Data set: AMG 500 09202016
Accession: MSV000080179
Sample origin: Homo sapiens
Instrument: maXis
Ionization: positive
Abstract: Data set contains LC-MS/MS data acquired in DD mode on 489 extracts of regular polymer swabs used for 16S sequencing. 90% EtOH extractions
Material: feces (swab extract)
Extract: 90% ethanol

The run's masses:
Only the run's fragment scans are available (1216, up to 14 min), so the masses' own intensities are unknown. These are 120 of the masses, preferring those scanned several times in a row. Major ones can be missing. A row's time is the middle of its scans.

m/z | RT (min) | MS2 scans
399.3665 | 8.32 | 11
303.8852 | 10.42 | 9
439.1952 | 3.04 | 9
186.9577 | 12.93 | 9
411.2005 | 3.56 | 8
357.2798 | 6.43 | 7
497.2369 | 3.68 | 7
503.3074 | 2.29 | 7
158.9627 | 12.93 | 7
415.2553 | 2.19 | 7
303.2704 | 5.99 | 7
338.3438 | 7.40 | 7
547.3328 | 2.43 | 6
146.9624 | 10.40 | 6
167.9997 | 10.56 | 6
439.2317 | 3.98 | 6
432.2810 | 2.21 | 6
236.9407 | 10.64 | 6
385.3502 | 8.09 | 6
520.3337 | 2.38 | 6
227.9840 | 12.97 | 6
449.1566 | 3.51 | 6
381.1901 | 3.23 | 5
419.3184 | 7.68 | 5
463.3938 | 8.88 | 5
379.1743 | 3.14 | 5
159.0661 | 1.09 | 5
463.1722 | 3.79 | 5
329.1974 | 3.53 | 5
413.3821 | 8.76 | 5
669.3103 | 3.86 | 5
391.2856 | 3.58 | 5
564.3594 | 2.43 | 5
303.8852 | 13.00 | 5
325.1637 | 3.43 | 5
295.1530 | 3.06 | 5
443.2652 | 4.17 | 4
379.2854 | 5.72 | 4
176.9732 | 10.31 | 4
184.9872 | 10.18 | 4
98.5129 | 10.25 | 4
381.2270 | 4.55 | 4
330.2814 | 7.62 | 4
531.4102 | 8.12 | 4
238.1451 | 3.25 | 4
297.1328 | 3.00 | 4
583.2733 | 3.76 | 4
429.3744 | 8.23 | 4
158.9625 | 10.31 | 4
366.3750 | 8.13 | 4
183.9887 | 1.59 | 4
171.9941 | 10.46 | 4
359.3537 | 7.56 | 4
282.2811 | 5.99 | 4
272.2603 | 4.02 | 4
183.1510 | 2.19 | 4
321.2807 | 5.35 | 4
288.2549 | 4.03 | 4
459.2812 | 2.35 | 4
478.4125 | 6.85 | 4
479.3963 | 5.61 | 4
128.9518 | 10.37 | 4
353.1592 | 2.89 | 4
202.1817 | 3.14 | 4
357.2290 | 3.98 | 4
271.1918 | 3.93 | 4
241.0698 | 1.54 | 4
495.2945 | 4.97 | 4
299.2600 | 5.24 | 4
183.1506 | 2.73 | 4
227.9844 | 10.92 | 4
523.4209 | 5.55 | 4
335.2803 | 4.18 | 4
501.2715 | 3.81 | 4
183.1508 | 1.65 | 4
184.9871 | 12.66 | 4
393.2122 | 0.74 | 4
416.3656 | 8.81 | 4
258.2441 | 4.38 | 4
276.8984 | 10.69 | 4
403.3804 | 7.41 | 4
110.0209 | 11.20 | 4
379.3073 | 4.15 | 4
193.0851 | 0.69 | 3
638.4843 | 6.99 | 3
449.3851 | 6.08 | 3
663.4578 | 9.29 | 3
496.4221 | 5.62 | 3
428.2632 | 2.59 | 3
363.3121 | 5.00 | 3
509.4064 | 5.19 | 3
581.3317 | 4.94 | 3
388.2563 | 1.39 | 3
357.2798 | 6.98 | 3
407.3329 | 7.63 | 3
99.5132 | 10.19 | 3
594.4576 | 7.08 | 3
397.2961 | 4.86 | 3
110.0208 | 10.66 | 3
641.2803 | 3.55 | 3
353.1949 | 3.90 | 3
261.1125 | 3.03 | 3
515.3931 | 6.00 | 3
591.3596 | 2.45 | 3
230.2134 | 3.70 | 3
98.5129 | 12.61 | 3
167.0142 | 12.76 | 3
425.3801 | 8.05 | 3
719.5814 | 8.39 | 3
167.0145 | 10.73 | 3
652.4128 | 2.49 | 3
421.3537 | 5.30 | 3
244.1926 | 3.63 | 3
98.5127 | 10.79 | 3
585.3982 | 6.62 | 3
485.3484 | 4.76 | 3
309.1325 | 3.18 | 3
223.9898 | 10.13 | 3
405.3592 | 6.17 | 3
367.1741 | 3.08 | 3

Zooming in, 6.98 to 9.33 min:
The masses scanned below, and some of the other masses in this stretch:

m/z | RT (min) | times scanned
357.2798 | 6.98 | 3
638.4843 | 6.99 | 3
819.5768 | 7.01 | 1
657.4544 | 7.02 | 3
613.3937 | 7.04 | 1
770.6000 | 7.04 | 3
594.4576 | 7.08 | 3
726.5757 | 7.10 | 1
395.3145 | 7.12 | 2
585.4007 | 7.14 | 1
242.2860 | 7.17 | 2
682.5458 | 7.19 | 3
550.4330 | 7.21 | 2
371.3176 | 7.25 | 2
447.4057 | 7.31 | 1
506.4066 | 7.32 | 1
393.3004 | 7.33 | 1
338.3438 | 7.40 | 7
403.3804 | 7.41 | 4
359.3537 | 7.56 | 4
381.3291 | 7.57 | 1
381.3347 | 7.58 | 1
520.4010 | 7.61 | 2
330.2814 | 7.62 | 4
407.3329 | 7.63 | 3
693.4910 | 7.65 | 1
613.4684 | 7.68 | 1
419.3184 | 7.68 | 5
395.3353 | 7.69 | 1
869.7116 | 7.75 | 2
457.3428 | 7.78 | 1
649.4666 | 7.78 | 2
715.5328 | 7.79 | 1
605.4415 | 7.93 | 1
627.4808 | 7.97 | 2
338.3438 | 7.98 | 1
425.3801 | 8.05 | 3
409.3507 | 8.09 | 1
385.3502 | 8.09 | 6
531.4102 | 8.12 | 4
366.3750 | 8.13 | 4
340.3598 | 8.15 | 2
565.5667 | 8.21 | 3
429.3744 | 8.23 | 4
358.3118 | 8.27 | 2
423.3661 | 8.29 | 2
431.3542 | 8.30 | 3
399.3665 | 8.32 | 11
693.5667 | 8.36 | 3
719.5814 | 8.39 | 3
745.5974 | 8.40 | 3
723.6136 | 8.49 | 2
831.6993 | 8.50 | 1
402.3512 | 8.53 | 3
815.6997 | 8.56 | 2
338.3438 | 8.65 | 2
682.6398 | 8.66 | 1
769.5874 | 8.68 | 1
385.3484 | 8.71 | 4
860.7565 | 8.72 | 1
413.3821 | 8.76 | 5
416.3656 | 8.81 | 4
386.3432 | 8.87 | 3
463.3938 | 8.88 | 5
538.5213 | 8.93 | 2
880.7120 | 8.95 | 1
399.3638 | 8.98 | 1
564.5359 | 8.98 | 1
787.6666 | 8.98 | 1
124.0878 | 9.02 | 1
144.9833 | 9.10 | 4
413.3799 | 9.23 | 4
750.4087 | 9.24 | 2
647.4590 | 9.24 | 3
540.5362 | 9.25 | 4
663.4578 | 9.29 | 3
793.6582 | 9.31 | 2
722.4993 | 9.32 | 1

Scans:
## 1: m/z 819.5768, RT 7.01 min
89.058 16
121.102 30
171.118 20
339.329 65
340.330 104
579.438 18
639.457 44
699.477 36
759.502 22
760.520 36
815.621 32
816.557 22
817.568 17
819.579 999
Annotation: Ion formula probably C42H84NaO13+. This ion alone may not settle the call.

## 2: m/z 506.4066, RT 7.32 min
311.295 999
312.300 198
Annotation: Likely formula C27H52O7 ([M+NH4]+, ion C27H56NO7+).
Candidates for C27H52O7 [M+NH4]+, with the chance of each:
- CCCCCCCCCCCCCCCCCC(=O)OCCOCCOCCOCCC(=O)O, p=0.22
- CCCCCCCCCCCCCCCCCC(=O)OCCOCCOCCOCCOC=O (in silico), p=0.03
- other, p=0.75
Annotated peaks:
- m/z 311.295 C20H39O2+

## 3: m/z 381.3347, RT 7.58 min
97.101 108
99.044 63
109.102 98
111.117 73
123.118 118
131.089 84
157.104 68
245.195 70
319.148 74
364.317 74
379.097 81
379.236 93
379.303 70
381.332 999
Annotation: The ion is C22H46NaO3+. This ion alone may not settle the call.

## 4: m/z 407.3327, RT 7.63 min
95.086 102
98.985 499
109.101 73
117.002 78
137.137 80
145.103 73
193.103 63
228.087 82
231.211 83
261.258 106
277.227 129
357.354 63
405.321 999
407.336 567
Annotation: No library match. No confident formula. Fragments with one fitting formula: 109.101 C8H13+, 95.086 C7H11+.

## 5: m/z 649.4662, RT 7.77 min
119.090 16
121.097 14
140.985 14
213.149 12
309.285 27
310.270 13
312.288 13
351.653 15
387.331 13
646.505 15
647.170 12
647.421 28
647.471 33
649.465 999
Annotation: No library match. No confident formula. Fragments with one fitting formula: 121.097 C4H13N2O2+.

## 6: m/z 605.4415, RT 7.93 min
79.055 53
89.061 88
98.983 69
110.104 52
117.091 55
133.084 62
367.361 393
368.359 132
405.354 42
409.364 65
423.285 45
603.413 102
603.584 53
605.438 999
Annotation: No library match. No confident formula. Fragments with one fitting formula: 117.091 C6H13O2+, 79.055 C6H7+.

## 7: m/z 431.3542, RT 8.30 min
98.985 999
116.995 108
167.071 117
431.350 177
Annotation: Ion formula probably C28H47O3+. This scan alone may not settle the call. Much of the strong signal is not assigned to this ion.

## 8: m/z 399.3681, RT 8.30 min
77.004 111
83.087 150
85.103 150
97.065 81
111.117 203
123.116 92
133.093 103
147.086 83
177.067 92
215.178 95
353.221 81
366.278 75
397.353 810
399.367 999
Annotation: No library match. No confident formula. Fragments with one fitting formula: 123.116 C9H15+, 111.117 C8H15+, 97.065 C6H9O+.

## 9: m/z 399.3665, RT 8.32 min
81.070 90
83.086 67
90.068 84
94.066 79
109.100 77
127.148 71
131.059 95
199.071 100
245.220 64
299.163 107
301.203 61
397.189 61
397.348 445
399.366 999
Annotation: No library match. No confident formula. Fragments with one fitting formula: 127.148 C9H19+, 94.066 C6H8N+, 83.086 C6H11+, 81.070 C6H9+.

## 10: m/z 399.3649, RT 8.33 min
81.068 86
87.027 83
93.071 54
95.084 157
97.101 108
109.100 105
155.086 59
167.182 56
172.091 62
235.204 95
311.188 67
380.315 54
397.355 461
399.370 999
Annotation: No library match. No confident formula. Fragments with one fitting formula: 155.086 C12H11+, 97.101 C7H13+, 93.071 C7H9+.

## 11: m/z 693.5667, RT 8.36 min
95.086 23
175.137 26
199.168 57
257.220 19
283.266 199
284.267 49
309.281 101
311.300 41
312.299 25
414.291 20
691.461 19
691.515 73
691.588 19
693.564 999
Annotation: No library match. No confident formula. Fragments with one fitting formula: 95.086 C7H11+.

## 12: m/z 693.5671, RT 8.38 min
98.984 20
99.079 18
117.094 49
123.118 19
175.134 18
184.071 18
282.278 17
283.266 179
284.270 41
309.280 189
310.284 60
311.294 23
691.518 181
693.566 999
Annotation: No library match. No confident formula. Fragments with one fitting formula: 123.118 C9H15+.

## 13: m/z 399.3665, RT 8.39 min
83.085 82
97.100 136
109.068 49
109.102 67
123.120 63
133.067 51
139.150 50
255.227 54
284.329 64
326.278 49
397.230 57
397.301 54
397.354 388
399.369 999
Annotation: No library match. No confident formula. Fragments with one fitting formula: 109.102 C8H13+, 83.085 C6H11+.

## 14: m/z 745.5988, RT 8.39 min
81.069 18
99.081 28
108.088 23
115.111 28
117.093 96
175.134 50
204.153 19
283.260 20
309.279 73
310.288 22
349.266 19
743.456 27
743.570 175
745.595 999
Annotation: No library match. No confident formula. Fragments with one fitting formula: 81.069 C6H9+.

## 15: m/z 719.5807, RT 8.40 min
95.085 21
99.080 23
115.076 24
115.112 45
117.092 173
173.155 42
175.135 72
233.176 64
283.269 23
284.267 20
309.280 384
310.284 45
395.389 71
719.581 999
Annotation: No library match. No confident formula. Fragments with one fitting formula: 117.092 C6H13O2+, 115.076 C6H11O2+, 95.085 C7H11+.

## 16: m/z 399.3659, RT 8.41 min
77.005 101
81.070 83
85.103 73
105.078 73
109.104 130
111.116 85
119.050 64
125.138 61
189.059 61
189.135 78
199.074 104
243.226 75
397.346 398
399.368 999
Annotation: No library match. No confident formula. Fragments with one fitting formula: 111.116 C8H15+, 81.070 C6H9+.

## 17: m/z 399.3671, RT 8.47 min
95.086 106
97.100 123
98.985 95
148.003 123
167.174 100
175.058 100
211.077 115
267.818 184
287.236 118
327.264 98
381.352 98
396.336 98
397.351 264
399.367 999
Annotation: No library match. No confident formula. Fragments with one fitting formula: 97.100 C7H13+, 95.086 C7H11+.

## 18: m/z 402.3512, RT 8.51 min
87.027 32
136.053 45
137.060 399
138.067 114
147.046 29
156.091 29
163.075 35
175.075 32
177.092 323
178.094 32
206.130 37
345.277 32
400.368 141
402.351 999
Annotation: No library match. No confident formula. Fragments with one fitting formula: 137.060 C8H9O2+.

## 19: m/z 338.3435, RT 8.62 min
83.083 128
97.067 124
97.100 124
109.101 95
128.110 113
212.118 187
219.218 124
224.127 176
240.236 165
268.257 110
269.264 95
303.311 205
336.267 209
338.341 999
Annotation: Ion formula probably C22H44NO+. This scan alone may not settle the call.

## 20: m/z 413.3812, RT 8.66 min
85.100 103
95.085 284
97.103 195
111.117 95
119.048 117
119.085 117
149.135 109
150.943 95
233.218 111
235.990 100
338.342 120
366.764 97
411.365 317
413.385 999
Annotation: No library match. No confident formula. Fragments with one fitting formula: 119.085 C9H11+, 111.117 C8H15+, 95.085 C7H11+, 85.100 C6H13+.

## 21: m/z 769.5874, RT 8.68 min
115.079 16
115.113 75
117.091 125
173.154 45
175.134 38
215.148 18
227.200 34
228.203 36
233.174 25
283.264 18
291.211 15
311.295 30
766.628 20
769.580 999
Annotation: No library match. No confident formula. Fragments with one fitting formula: 173.154 C10H21O2+, 117.091 C6H13O2+.

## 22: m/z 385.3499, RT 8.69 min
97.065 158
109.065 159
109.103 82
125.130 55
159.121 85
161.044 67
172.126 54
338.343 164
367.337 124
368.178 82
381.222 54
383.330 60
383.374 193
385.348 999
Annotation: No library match. No confident formula. Fragments with one fitting formula: 109.065 C7H9O+.

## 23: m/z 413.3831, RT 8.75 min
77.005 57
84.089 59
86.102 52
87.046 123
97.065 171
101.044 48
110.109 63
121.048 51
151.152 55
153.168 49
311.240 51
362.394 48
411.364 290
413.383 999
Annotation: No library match. No confident formula.

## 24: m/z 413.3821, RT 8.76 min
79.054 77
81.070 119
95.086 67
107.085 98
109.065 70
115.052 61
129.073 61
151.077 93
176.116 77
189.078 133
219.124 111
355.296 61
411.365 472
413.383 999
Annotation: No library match. No confident formula. Fragments with one fitting formula: 109.065 C7H9O+, 107.085 C8H11+, 95.086 C7H11+, 81.070 C6H9+, 79.054 C6H7+.

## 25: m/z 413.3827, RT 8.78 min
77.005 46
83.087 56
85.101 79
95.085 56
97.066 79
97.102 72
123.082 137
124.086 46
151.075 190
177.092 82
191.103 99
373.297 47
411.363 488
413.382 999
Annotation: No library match. No confident formula. Fragments with one fitting formula: 95.085 C7H11+, 85.101 C6H13+.

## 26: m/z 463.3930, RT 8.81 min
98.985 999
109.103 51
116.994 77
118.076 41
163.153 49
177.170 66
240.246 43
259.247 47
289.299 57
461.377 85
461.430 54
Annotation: Ion formula probably C26H56O4P+. This scan alone may not settle the call.

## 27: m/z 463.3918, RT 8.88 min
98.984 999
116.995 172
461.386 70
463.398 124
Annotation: Ion formula probably C26H56O4P+. This scan alone may not settle the call.
Annotated peaks:
- m/z 98.984 H4O4P+

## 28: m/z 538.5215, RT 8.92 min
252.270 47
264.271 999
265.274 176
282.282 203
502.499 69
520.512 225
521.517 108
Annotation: The ion is C34H68NO3+. This scan alone may not settle the call.

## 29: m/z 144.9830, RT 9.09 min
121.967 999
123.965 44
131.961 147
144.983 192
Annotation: Likely inorganic or metal-containing ion.

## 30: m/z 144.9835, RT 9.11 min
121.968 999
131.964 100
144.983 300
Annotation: Ion formula probably C5H2N2NaS+. This spectrum alone may not be enough to confirm it. Much of the strong signal is not assigned to this ion.

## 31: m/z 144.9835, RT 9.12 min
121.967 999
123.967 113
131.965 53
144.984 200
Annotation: Likely inorganic or metal-containing ion.

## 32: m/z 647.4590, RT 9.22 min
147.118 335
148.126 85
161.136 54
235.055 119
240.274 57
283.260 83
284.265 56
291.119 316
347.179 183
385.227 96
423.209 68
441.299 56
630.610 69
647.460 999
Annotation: Ion formula probably C42H64O3P+. This scan alone may not settle the call.

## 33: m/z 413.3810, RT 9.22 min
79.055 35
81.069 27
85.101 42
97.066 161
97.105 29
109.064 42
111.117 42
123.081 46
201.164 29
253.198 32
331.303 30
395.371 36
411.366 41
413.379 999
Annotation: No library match. No confident formula. Neutral losses: H2O to 395.371. Fragments with one fitting formula: 111.117 C8H15+, 85.101 C6H13+, 79.055 C6H7+.

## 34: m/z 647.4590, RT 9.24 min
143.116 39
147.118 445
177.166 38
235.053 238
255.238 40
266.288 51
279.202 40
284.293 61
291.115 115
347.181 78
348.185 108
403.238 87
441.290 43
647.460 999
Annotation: The ion is C42H64O3P+. This scan alone may not settle the call.

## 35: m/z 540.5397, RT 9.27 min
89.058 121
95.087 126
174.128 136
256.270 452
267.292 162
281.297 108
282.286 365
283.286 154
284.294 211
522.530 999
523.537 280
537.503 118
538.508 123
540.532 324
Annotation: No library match. No confident formula. Neutral losses: H2O to 522.530. Fragments with one fitting formula: 174.128 C12H16N+.

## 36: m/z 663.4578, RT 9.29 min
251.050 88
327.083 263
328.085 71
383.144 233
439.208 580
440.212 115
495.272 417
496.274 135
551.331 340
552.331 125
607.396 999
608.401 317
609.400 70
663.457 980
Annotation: The ion is C42H64O4P+.

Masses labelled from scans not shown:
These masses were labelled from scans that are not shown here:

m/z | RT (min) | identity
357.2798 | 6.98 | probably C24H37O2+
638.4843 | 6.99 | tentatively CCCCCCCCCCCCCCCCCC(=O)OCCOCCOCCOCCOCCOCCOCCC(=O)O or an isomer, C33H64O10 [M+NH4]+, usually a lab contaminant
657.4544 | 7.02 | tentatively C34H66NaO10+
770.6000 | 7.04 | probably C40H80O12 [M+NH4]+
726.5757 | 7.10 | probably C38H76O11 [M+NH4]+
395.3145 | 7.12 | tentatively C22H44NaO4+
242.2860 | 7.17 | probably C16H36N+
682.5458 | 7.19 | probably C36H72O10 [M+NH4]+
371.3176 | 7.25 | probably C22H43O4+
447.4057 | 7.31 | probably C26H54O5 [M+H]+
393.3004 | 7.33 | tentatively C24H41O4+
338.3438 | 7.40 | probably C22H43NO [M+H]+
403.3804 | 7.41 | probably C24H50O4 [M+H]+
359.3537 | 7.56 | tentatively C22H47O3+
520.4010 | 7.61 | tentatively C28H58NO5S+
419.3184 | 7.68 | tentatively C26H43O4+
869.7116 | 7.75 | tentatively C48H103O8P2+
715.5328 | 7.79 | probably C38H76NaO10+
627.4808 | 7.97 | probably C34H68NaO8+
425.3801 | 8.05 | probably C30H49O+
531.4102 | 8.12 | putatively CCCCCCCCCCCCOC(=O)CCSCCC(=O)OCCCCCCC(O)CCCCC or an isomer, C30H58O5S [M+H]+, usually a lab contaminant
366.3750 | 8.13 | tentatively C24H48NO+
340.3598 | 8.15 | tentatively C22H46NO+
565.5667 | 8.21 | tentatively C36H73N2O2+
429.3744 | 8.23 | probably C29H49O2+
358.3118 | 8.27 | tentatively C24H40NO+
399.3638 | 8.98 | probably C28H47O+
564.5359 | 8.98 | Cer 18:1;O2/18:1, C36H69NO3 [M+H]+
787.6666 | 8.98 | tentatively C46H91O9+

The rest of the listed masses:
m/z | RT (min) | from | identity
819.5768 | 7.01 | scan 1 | tentatively C42H84NaO13+
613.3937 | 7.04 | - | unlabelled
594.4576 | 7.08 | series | likely an ethoxylated polymer, in a series with steps of C2H4O
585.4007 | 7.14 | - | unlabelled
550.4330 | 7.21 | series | likely an ethoxylated polymer, in a series with steps of C2H4O
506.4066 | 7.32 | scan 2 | probably C27H52O7 [M+NH4]+, in a PEG-type series, so probably a contaminant
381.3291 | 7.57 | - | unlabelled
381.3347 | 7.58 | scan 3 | probably C22H46NaO3+
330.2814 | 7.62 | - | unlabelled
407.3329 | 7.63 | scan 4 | unlabelled
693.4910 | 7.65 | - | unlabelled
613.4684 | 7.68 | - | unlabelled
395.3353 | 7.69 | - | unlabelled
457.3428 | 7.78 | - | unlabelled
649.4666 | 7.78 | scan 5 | unlabelled
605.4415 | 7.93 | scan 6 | unlabelled
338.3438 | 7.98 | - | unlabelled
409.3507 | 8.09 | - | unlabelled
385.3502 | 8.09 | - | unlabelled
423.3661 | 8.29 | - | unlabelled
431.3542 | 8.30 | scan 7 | tentatively C28H47O3+ (the spectrum may be mixed)
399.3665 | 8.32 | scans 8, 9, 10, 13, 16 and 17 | unlabelled
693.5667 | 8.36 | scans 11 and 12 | unlabelled
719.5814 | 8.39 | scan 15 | unlabelled
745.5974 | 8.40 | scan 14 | unlabelled
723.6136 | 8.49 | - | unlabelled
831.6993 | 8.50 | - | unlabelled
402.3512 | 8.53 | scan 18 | unlabelled
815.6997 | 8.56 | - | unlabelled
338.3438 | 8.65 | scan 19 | tentatively C22H44NO+
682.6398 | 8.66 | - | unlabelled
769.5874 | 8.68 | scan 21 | unlabelled
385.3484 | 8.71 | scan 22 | unlabelled
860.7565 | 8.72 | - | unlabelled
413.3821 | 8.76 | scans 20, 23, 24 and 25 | unlabelled
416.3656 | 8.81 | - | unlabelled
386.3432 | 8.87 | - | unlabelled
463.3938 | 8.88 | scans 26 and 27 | tentatively C26H56O4P+
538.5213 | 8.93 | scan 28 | probably C34H68NO3+
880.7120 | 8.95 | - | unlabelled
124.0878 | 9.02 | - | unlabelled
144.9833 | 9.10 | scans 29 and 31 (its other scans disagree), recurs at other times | probably an inorganic or metal-containing ion (perhaps background, or a peak's tail)
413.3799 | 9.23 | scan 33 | unlabelled
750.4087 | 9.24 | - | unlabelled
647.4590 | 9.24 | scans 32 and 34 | tentatively C42H64O3P+
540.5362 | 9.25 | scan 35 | unlabelled
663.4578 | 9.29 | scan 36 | probably C42H64O4P+
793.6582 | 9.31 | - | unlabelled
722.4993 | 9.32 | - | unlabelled